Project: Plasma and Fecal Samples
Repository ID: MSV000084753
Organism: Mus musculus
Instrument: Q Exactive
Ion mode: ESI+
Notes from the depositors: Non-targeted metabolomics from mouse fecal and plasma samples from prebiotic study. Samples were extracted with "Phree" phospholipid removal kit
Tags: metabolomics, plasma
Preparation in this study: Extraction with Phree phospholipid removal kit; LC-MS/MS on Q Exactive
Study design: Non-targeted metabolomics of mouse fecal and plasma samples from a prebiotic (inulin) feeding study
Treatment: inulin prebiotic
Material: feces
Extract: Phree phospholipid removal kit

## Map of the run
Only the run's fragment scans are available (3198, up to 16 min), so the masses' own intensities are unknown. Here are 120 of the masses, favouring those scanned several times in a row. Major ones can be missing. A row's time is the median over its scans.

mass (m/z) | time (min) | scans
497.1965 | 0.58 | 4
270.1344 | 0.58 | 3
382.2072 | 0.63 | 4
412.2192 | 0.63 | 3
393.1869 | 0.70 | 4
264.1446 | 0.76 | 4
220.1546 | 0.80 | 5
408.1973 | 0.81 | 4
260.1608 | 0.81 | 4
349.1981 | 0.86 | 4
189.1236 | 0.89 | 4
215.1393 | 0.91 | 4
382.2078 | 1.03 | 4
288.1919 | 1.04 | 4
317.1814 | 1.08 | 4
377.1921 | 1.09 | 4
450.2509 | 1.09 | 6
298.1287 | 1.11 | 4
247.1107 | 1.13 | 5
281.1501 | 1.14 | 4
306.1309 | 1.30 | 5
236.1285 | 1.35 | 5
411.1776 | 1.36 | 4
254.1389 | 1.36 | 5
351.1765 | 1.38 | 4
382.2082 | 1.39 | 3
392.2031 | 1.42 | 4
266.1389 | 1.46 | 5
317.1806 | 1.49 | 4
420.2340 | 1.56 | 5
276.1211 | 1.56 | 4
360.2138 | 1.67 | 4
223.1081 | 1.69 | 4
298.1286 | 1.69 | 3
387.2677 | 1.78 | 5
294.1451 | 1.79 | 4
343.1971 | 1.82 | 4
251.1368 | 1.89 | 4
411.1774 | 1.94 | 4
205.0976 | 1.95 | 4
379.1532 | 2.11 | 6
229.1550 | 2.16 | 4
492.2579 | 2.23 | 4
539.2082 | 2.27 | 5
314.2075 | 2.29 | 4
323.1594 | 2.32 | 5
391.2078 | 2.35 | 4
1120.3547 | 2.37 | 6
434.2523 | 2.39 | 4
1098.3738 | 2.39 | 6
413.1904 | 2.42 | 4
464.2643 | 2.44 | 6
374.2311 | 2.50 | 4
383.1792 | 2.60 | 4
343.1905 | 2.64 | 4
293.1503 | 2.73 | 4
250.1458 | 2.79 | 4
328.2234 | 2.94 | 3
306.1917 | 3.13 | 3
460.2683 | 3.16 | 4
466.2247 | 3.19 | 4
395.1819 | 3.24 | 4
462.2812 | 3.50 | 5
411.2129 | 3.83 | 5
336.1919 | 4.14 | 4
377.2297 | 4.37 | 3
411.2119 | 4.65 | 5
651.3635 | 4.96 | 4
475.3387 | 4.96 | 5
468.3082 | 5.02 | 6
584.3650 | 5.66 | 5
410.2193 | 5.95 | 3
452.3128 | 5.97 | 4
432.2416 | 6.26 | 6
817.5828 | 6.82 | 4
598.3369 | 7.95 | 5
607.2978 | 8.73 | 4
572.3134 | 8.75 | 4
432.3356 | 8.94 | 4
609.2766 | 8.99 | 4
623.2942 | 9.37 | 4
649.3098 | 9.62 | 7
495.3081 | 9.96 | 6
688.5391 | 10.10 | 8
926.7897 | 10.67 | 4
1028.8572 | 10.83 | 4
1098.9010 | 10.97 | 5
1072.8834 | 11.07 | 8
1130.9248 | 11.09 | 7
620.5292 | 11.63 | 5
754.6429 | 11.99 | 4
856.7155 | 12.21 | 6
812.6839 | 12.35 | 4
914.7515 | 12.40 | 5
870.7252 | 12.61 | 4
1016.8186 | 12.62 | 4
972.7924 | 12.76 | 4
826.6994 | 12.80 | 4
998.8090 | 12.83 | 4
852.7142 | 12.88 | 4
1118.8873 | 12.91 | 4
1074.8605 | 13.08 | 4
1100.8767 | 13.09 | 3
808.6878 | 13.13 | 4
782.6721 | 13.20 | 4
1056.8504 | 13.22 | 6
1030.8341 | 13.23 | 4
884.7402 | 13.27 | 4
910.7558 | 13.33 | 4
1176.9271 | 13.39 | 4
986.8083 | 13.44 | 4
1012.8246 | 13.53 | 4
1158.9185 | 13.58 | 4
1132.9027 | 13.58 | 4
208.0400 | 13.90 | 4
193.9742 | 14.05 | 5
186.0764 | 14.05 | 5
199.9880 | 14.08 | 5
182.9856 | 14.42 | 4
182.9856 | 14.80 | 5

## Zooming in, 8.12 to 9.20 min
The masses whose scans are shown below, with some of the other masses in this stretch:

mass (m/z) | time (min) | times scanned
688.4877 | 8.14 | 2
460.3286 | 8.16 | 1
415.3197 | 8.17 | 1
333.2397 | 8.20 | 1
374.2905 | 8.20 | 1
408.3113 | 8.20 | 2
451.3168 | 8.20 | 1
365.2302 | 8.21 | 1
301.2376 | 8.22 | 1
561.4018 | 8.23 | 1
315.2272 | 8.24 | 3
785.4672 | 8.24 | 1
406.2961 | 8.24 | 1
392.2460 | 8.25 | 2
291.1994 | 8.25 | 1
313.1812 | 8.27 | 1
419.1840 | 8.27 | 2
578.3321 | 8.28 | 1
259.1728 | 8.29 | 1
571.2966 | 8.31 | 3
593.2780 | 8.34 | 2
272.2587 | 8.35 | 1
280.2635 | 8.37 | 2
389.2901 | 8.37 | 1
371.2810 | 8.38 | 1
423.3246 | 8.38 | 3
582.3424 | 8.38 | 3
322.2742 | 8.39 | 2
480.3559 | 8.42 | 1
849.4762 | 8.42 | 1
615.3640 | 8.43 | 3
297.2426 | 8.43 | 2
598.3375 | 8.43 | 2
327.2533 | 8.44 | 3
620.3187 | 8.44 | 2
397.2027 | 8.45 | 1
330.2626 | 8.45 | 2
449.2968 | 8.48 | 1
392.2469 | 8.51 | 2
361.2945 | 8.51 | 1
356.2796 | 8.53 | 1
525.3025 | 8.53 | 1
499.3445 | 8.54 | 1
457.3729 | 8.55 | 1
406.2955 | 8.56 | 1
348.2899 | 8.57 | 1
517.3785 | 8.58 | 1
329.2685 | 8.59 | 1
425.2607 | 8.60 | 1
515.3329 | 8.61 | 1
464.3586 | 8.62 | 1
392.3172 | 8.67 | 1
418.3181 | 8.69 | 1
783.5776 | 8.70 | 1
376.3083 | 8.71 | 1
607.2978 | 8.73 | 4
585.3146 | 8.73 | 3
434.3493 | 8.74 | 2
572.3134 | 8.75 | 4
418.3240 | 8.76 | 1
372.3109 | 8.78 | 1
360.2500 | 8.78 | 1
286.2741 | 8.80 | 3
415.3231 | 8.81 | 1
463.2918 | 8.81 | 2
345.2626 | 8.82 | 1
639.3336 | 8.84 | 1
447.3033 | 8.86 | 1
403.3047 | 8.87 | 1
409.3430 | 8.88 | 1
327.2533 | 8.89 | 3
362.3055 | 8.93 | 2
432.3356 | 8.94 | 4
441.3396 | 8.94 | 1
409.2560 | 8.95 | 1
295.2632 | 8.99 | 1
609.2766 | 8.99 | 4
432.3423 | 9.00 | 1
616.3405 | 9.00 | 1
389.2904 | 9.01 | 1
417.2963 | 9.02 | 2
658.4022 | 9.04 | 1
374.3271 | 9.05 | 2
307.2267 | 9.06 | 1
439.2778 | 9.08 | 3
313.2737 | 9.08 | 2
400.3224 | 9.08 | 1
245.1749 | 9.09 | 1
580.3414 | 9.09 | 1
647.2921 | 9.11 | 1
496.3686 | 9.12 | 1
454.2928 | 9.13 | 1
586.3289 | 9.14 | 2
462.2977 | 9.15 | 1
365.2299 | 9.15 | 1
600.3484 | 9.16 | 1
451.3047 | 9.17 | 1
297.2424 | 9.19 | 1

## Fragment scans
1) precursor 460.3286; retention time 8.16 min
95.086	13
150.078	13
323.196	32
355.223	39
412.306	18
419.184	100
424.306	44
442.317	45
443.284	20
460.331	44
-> Low-mass fragments fit 150.078 C6H8N5+, 95.086 C7H11+.

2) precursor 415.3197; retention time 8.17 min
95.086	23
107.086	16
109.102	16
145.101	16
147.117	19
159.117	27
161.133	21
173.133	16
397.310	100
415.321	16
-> Composition C27H43O3+; not identified further. Class: Steroids and steroid derivatives.
Fragment ions:
  95.086 C7H11+
  107.086 C8H11+
  109.102 C8H13+
  145.101 C11H13+
  147.117 C11H15+
  159.117 C12H15+
  161.133 C12H17+
  173.133 C13H17+
  397.310 C27H41O2+ loss of H2O
  415.321 C27H43O3+ precursor

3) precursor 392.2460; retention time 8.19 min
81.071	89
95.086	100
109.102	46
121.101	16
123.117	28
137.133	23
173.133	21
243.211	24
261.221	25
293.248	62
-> C19H38NO5S+; most likely C19H34O5S as [M+NH4]+. No structure assigned.
Fragment ions:
  81.071 C6H9+
  95.086 C7H11+
  109.102 C8H13+
  121.101 C9H13+
  123.117 C9H15+
  137.133 C10H17+
  173.133 C13H17+
  243.211 C18H27+
  261.221 C18H29O+
  293.248 C19H33O2+

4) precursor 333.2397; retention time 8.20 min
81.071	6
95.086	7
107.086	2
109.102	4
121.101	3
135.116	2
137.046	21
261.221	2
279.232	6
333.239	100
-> Tentative composition C19H34NaO3+. Another ion of the same compound would help confirm this.
Fragment ions:
  81.071 C6H9+
  95.086 C7H11+
  107.086 C8H11+
  109.102 C8H13+
  121.101 C9H13+
  135.116 C10H15+
  261.221 C18H29O+
  279.232 C18H31O2+ loss of CH3NaO
  333.239 C19H34NaO3+ precursor

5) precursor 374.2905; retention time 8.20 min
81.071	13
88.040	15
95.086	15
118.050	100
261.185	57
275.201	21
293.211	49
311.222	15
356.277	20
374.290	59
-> Tentative composition C20H40NO5+.
Fragment ions:
  81.071 C6H9+
  88.040 C3H6NO2+
  95.086 C7H11+
  118.050 C4H8NO3+
  261.185 C17H25O2+
  275.201 C18H27O2+
  293.211 C18H29O3+
  311.222 C18H31O4+
  374.290 C20H40NO5+ precursor

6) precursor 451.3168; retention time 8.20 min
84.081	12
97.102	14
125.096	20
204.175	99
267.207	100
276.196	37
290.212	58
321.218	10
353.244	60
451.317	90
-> C25H43N2O5+; most likely C25H42N2O5 as [M+H]+. No structure assigned.
Fragment ions:
  84.081 C5H10N+
  97.102 C7H13+
  125.096 C8H13O+
  204.175 C14H22N+
  267.207 C15H27N2O2+
  276.196 C17H26NO2+
  290.212 C18H28NO2+
  321.218 C18H29N2O3+
  353.244 C19H33N2O4+ loss of C6H10O
  451.317 C25H43N2O5+ precursor

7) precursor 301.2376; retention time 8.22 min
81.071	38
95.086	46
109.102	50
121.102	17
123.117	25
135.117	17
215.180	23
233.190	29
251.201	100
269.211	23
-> C17H33O4+; most likely C17H32O4 as [M+H]+. No structure assigned. Class: Fatty Acyls.
Chance of each structure for C17H32O4 [M+H]+:
  methyl 16-hydroxy-9-oxohexadecanoate, COC(=O)CCCCCCCC(=O)CCCCCCCO, p=49%
  methyl 16-hydroxy-8-oxohexadecanoate, COC(=O)CCCCCCC(=O)CCCCCCCCO, p=5%
  other, p=46%
Fragment ions:
  81.071 C6H9+
  95.086 C7H11+
  109.102 C8H13+
  121.102 C9H13+
  123.117 C9H15+
  135.117 C10H15+
  215.180 C16H23+
  233.190 C16H25O+
  251.201 C16H27O2+
  269.211 C16H29O3+ loss of CH4O

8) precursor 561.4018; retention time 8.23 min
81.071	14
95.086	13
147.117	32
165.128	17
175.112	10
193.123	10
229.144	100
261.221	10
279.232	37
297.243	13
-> C30H57O9+; most likely C30H56O9 as [M+H]+. No structure assigned.
Fragment ions:
  81.071 C6H9+
  95.086 C7H11+
  147.117 C11H15+
  165.128 C11H17O+
  175.112 C12H15O+
  193.123 C12H17O2+
  229.144 C12H21O4+
  261.221 C18H29O+
  279.232 C18H31O2+
  297.243 C18H33O3+

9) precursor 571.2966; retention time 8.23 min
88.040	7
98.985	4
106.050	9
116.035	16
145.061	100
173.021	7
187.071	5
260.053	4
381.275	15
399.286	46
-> Tentative composition C24H48N2O11P+.
Fragment ions:
  88.040 C3H6NO2+
  98.985 H4O4P+
  106.050 C3H8NO3+
  116.035 C4H6NO3+
  145.061 C5H9N2O3+
  173.021 C3H10O6P+
  187.071 C7H11N2O4+
  260.053 C6H15NO8P+
  381.275 C21H37N2O4+
  399.286 C21H39N2O5+

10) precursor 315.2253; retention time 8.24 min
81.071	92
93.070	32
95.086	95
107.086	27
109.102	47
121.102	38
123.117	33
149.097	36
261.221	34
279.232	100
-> Low-mass fragments fit 109.102 C8H13+, 107.086 C8H11+, 95.086 C7H11+, 93.070 C7H9+, 81.071 C6H9+.

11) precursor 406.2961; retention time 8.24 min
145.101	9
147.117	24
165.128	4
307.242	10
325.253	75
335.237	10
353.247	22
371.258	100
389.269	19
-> Composition C24H40NO4+; not identified further. Class: Steroids and steroid derivatives.
Fragment ions:
  145.101 C11H13+
  147.117 C11H15+
  165.128 C11H17O+
  307.242 C23H31+
  325.253 C23H33O+
  335.237 C24H31O+
  353.247 C24H33O2+ loss of 2 H2O + NH3
  371.258 C24H35O3+ loss of H2O + NH3
  389.269 C24H37O4+ loss of NH3

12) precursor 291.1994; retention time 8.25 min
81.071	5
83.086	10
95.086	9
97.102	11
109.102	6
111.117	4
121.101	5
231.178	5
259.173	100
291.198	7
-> Precursor loses CH4O to 259.173. Candidate ion formulas, none certain: C15H31O3S+, score 0.64. The first would be C15H30O3S as [M+H]+. Under C15H31O3S+: fragment formulas: 259.173 C14H27O2S+, 231.178 C13H27OS+, 121.101 C9H13+, 111.117 C8H15+, 109.102 C8H13+, 97.102 C7H13+, 95.086 C7H11+, 83.086 C6H11+, 81.071 C6H9+.

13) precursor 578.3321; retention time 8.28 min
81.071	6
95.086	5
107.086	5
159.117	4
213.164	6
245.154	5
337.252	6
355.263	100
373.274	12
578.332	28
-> C31H48NO9+; most likely C31H44O9 as [M+NH4]+. No structure assigned. Class: Steroids and steroid derivatives.
Chance of each structure for C31H44O9 [M+NH4]+:
  CC(CCC(=O)O)C1CCC2C3C(O)CC4CC(OC(=O)c5cc(O)c(O)c(O)c5)CCC4(C)C3CC(O)C12C (in silico), p=14%
  other, p=86%
Fragment ions:
  81.071 C6H9+
  95.086 C7H11+
  107.086 C8H11+
  159.117 C12H15+
  213.164 C16H21+
  245.154 C16H21O2+
  337.252 C24H33O+
  355.263 C24H35O2+
  373.274 C24H37O3+
  578.332 C31H48NO9+ precursor

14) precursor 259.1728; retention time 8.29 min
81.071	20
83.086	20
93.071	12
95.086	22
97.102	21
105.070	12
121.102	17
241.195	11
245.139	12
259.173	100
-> Composition C14H27O2S+; not identified further.
Fragment ions:
  81.071 C6H9+
  83.086 C6H11+
  93.071 C7H9+
  95.086 C7H11+
  97.102 C7H13+
  105.070 C8H9+
  121.102 C9H13+
  259.173 C14H27O2S+ precursor

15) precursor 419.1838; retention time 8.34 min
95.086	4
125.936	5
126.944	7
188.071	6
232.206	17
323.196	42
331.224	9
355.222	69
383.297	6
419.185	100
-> Comes out with scan 3, and the two masses fit one molecule, C19H34O5S, as [M+NH4]+ there and [M+2Na-H]+ here. From this scan alone: Low-mass fragments fit 95.086 C7H11+.

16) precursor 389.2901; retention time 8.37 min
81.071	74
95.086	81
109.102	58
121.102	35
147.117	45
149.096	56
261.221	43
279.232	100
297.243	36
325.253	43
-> C21H41O6+; most likely C21H40O6 as [M+H]+. No structure assigned.
Fragment ions:
  81.071 C6H9+
  95.086 C7H11+
  109.102 C8H13+
  121.102 C9H13+
  147.117 C11H15+
  149.096 C10H13O+
  261.221 C18H29O+
  279.232 C18H31O2+
  297.243 C18H33O3+ loss of C3H8O3

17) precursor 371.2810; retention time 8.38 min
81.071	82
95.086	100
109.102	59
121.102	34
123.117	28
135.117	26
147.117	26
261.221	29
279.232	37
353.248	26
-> Composition C21H39O5+; not identified further.
Fragment ions:
  81.071 C6H9+
  95.086 C7H11+
  109.102 C8H13+
  121.102 C9H13+
  123.117 C9H15+
  135.117 C10H15+
  147.117 C11H15+
  261.221 C18H29O+
  279.232 C18H31O2+ loss of C3H8O3

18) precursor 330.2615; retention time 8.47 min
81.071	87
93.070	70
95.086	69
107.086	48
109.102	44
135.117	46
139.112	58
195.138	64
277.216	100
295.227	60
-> Low-mass fragments fit 109.102 C8H13+, 107.086 C8H11+, 95.086 C7H11+, 93.070 C7H9+, 81.071 C6H9+.

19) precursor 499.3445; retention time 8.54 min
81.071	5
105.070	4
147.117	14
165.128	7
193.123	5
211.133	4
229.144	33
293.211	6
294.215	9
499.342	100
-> Low-mass fragments fit 165.128 C11H17O+, 147.117 C11H15+, 105.070 C8H9+, 81.071 C6H9+.

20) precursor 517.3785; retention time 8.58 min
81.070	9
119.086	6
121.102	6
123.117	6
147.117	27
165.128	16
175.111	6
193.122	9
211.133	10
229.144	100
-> Low-mass fragments fit 147.117 C11H15+, 123.117 C9H15+, 121.102 C9H13+, 119.086 C9H11+, 81.070 C6H9+.

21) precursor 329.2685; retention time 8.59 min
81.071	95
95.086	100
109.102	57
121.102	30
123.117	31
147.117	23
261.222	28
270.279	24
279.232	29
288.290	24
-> Tentatively the lipid FA 18:1;O2 methyl ester (C19H36O4, [M+H]+).
Fragment ions:
  81.071 C6H9+
  95.086 C7H11+
  109.102 C8H13+
  121.102 C9H13+
  123.117 C9H15+
  147.117 C11H15+
  261.222 C18H29O+
  279.232 C18H31O2+

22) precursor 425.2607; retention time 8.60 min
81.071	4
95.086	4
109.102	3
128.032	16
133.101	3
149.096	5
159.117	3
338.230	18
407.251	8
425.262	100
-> Precursor loses H2O to 407.251. Low-mass fragments fit 159.117 C12H15+, 149.096 C10H13O+, 133.101 C10H13+, 109.102 C8H13+, 95.086 C7H11+, 81.071 C6H9+. Candidate ion formulas, none certain: C20H38N2NaO6+, score 0.19.

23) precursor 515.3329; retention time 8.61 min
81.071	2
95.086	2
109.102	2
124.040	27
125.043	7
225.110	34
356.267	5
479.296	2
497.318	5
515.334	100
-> Low-mass fragments fit 124.040 C6H6NO2+, 95.086 C7H11+.

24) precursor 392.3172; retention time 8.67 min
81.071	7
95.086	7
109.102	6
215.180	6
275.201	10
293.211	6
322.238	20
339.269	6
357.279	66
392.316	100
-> Tentative composition C24H42NO3+.
Fragment ions:
  81.071 C6H9+
  95.086 C7H11+
  109.102 C8H13+
  215.180 C16H23+
  275.201 C18H27O2+
  293.211 C18H29O3+ loss of C6H13N
  322.238 C19H32NO3+ loss of C5H10
  339.269 C24H35O+ loss of 2 H2O + NH3
  357.279 C24H37O2+ loss of H2O + NH3
  392.316 C24H42NO3+ precursor

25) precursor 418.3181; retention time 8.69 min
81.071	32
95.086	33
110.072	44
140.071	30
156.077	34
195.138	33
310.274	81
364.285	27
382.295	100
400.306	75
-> Candidate ion formulas, none certain: C22H44NO6+, score 0.64. The first would be C22H43NO6 as [M+H]+. Under C22H44NO6+: fragment formulas: 400.306 C22H42NO5+, 382.295 C22H40NO4+, 364.285 C22H38NO3+, 310.274 C19H36NO2+, 195.138 C12H19O2+, 140.071 C7H10NO2+, 95.086 C7H11+, 81.071 C6H9+.

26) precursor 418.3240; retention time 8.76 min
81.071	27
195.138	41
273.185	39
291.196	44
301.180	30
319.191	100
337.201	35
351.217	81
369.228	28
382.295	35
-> Low-mass fragments fit 81.071 C6H9+.

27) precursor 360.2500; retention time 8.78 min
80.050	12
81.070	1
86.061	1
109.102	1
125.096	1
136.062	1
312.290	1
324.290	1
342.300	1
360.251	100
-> Tentatively the lipid NAE 18:3;O (C20H35NO3, [M+Na]+). Another ion of the same compound would help confirm this.
Fragment ions:
  80.050 C5H6N+
  81.070 C6H9+
  86.061 C4H8NO+
  109.102 C8H13+
  125.096 C8H13O+
  360.251 C20H35NNaO3+ precursor

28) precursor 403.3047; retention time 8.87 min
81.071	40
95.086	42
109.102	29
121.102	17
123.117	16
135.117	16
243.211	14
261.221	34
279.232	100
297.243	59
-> C22H43O6+; most likely C22H42O6 as [M+H]+. No structure assigned.
Fragment ions:
  81.071 C6H9+
  95.086 C7H11+
  109.102 C8H13+
  121.102 C9H13+
  123.117 C9H15+
  135.117 C10H15+
  297.243 C18H33O3+

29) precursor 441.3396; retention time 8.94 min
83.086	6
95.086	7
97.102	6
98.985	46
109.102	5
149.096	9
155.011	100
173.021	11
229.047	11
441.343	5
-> Low-mass fragments fit 149.096 C10H13O+, 97.102 C7H13+, 95.086 C7H11+, 83.086 C6H11+.

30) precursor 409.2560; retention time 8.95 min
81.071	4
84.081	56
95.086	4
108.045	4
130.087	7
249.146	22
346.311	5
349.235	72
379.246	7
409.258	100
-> Precursor loses CH2O to 379.246, C2H4O2 to 349.235. Low-mass fragments fit 130.087 C6H12NO2+, 108.045 C6H6NO+, 95.086 C7H11+, 84.081 C5H10N+, 81.071 C6H9+.

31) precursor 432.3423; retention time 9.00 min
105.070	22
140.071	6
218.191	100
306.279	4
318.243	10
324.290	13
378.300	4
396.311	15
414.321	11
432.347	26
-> Low-mass fragments fit 140.071 C7H10NO2+, 105.070 C8H9+.

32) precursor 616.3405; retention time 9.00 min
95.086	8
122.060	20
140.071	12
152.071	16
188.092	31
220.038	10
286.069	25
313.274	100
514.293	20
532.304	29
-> Low-mass fragments fit 140.071 C7H10NO2+, 122.060 C7H8NO+, 95.086 C7H11+.

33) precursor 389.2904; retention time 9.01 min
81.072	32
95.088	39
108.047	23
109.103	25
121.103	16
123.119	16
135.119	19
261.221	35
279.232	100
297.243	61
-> Tentative composition C21H41O6+. Another ion of the same compound would help confirm this.
Fragment ions:
  261.221 C18H29O+
  279.232 C18H31O2+
  297.243 C18H33O3+ loss of C3H8O3

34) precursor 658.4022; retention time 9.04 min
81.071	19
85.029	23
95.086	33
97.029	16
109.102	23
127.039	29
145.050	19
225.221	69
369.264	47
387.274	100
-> Tentative composition C30H60NO14+.
Fragment ions:
  81.071 C6H9+
  85.029 C4H5O2+
  95.086 C7H11+
  97.029 C5H5O2+
  109.102 C8H13+
  127.039 C6H7O3+
  145.050 C6H9O4+
  225.221 C15H29O+
  387.274 C21H39O6+

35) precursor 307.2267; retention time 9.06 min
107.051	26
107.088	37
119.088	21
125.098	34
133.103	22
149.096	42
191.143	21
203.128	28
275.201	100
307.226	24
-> Composition C19H31O3+; not identified further. This scan alone may not settle the call. Some main peaks are unassigned, so the spectrum may be mixed.

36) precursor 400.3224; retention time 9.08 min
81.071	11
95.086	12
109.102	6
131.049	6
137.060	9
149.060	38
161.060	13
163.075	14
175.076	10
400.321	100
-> Candidate ion formulas, none certain: C26H42NO2+, score 0.83. The first would be C26H41NO2 as [M+H]+. Under C26H42NO2+: assigned ions: 175.076 C11H11O2+, 163.075 C10H11O2+, 161.060 C10H9O2+, 149.060 C9H9O2+, 137.060 C8H9O2+, 131.049 C9H7O+, 109.102 C8H13+, 95.086 C7H11+, 81.071 C6H9+.

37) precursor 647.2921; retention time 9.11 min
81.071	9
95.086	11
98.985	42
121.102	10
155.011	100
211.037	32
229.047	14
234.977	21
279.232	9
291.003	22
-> Low-mass fragments fit 121.102 C9H13+, 95.086 C7H11+, 81.071 C6H9+.

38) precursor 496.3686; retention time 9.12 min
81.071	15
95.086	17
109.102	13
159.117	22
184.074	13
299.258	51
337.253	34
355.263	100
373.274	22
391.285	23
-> Low-mass fragments fit 159.117 C12H15+, 109.102 C8H13+, 95.086 C7H11+, 81.071 C6H9+.

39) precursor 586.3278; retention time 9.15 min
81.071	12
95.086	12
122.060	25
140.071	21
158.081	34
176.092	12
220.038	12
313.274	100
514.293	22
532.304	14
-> Low-mass fragments fit 158.081 C7H12NO3+, 140.071 C7H10NO2+, 122.060 C7H8NO+, 95.086 C7H11+, 81.071 C6H9+.

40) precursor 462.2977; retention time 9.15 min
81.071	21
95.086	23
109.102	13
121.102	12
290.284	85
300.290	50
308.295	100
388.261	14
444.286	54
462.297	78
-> Likely the lipid LPE O-18:3 (C23H44NO6P, [M+H]+).
Fragment ions:
  81.071 C6H9+
  95.086 C7H11+
  109.102 C8H13+
  121.102 C9H13+
  290.284 C20H36N+
  300.290 C18H38NO2+
  308.295 C20H38NO+
  388.261 C20H39NO4P+ loss of C3H6O2
  444.286 C23H43NO5P+ loss of H2O
  462.297 C23H45NO6P+ precursor

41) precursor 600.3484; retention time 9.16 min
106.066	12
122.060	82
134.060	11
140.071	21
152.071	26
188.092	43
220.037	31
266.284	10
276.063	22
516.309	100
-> Low-mass fragments fit 152.071 C8H10NO2+, 140.071 C7H10NO2+, 122.060 C7H8NO+, 106.066 C7H8N+. Candidate ion formulas, none certain: C29H50N3O10+, score 0.32.

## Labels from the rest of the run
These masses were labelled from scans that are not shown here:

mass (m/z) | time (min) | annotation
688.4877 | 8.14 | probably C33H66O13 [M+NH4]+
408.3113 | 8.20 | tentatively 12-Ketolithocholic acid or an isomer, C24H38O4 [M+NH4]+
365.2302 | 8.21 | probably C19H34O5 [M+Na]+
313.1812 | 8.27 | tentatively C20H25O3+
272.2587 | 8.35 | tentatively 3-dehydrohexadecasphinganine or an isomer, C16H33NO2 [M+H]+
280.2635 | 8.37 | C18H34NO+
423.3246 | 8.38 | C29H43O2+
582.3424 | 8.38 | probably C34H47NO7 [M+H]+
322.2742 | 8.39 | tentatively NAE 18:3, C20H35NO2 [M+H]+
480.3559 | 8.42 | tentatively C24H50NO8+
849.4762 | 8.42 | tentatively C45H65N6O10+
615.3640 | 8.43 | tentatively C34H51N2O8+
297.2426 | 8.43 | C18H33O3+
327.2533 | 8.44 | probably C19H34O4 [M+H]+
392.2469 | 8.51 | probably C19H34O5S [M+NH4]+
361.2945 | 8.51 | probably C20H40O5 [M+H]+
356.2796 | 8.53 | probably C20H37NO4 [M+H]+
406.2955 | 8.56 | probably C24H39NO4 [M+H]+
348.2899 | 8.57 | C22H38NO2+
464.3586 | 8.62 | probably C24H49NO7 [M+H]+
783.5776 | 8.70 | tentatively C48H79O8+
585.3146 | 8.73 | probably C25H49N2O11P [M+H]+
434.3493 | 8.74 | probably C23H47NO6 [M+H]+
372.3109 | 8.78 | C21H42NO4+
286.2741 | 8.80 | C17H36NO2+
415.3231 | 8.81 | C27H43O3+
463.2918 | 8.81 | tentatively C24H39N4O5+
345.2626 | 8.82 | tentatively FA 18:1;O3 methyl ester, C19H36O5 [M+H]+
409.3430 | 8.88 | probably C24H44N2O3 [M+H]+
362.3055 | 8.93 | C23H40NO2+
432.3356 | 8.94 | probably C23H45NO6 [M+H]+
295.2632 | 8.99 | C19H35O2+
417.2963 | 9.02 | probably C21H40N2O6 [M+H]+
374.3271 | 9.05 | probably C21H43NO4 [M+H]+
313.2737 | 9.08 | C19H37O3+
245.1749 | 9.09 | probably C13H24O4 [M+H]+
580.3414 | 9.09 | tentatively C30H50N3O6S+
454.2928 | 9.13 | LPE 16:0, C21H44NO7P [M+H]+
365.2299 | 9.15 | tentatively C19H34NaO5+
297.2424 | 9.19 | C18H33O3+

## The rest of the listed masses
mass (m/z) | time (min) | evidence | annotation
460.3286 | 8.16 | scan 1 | unlabelled
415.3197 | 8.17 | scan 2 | C27H43O3+
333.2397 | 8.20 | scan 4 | tentatively C19H34NaO3+
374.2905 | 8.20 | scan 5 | tentatively C20H40NO5+
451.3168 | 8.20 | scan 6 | probably C25H42N2O5 [M+H]+
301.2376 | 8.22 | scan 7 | probably C17H32O4 [M+H]+
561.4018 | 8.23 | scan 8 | probably C30H56O9 [M+H]+
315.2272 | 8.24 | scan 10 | unlabelled
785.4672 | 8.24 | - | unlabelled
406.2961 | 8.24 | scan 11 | C24H40NO4+
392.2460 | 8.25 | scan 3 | probably C19H34O5S [M+NH4]+
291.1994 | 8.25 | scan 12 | unlabelled
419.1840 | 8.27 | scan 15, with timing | probably [M+2Na-H]+ of the molecule that gives 392.2460 (C19H34O5S)
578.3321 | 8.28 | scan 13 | probably C31H44O9 [M+NH4]+
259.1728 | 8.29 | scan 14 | C14H27O2S+
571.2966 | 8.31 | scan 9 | tentatively C24H48N2O11P+
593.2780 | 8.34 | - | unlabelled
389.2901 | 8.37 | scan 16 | probably C21H40O6 [M+H]+
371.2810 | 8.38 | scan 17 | C21H39O5+
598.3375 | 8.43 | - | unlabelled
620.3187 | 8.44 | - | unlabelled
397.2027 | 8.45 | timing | probably [M+Na]+ of the molecule that gives 392.2469 (C19H34O5S)
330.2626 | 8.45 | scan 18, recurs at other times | unlabelled (perhaps background, or a peak's tail)
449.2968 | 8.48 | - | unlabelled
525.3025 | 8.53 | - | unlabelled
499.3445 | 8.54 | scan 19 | unlabelled
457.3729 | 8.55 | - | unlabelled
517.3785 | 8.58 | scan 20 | unlabelled
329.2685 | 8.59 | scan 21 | tentatively FA 18:1;O2 methyl ester, C19H36O4 [M+H]+
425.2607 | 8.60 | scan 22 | unlabelled
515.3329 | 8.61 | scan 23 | unlabelled
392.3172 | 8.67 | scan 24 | tentatively C24H42NO3+
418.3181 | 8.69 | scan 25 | unlabelled
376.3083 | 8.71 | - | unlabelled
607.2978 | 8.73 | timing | probably [M+Na]+ of the molecule that gives 585.3146 (C25H49N2O11P)
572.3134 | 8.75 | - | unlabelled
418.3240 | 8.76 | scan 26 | unlabelled
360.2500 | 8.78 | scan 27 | tentatively NAE 18:3;O, C20H35NO3 [M+Na]+
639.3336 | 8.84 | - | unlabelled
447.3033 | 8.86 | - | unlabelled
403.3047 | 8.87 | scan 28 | probably C22H42O6 [M+H]+
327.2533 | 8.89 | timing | probably [M+H-H2O]+ of the molecule that gives 345.2626 (tentatively FA 18:1;O3 methyl ester)
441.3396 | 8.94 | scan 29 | unlabelled
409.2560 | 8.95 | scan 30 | unlabelled
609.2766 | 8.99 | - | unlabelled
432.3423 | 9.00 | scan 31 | unlabelled
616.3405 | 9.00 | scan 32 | unlabelled
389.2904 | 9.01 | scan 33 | tentatively C21H41O6+
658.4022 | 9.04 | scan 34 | tentatively C30H60NO14+
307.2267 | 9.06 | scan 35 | probably C19H31O3+ (the spectrum may be mixed)
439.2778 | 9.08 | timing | probably [M+Na]+ of the molecule that gives 417.2963 (C21H40N2O6)
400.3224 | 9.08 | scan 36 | unlabelled
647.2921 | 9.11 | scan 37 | unlabelled
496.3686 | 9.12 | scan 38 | unlabelled
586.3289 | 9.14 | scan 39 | unlabelled
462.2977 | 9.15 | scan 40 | likely LPE O-18:3, C23H44NO6P [M+H]+
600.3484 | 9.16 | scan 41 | unlabelled
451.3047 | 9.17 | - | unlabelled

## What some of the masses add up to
- At 8.25 min, 2 masses probably come from one molecule, C19H34O5S: 392.2460 [M+NH4]+ and 419.1840 [M+2Na-H]+.
- At 8.51 min, 2 masses probably come from one molecule, C19H34O5S: 392.2469 [M+NH4]+ and 397.2027 [M+Na]+.
- At 8.73 min, 2 masses probably come from one molecule, C25H49N2O11P: 585.3146 [M+H]+ and 607.2978 [M+Na]+.
- At 8.82 min, 2 masses probably come from one molecule, tentatively FA 18:1;O3 methyl ester (C19H36O5): 345.2626 [M+H]+ and 327.2533 [M+H-H2O]+.
- At 9.02 min, 2 masses probably come from one molecule, C21H40N2O6: 417.2963 [M+H]+ and 439.2778 [M+Na]+.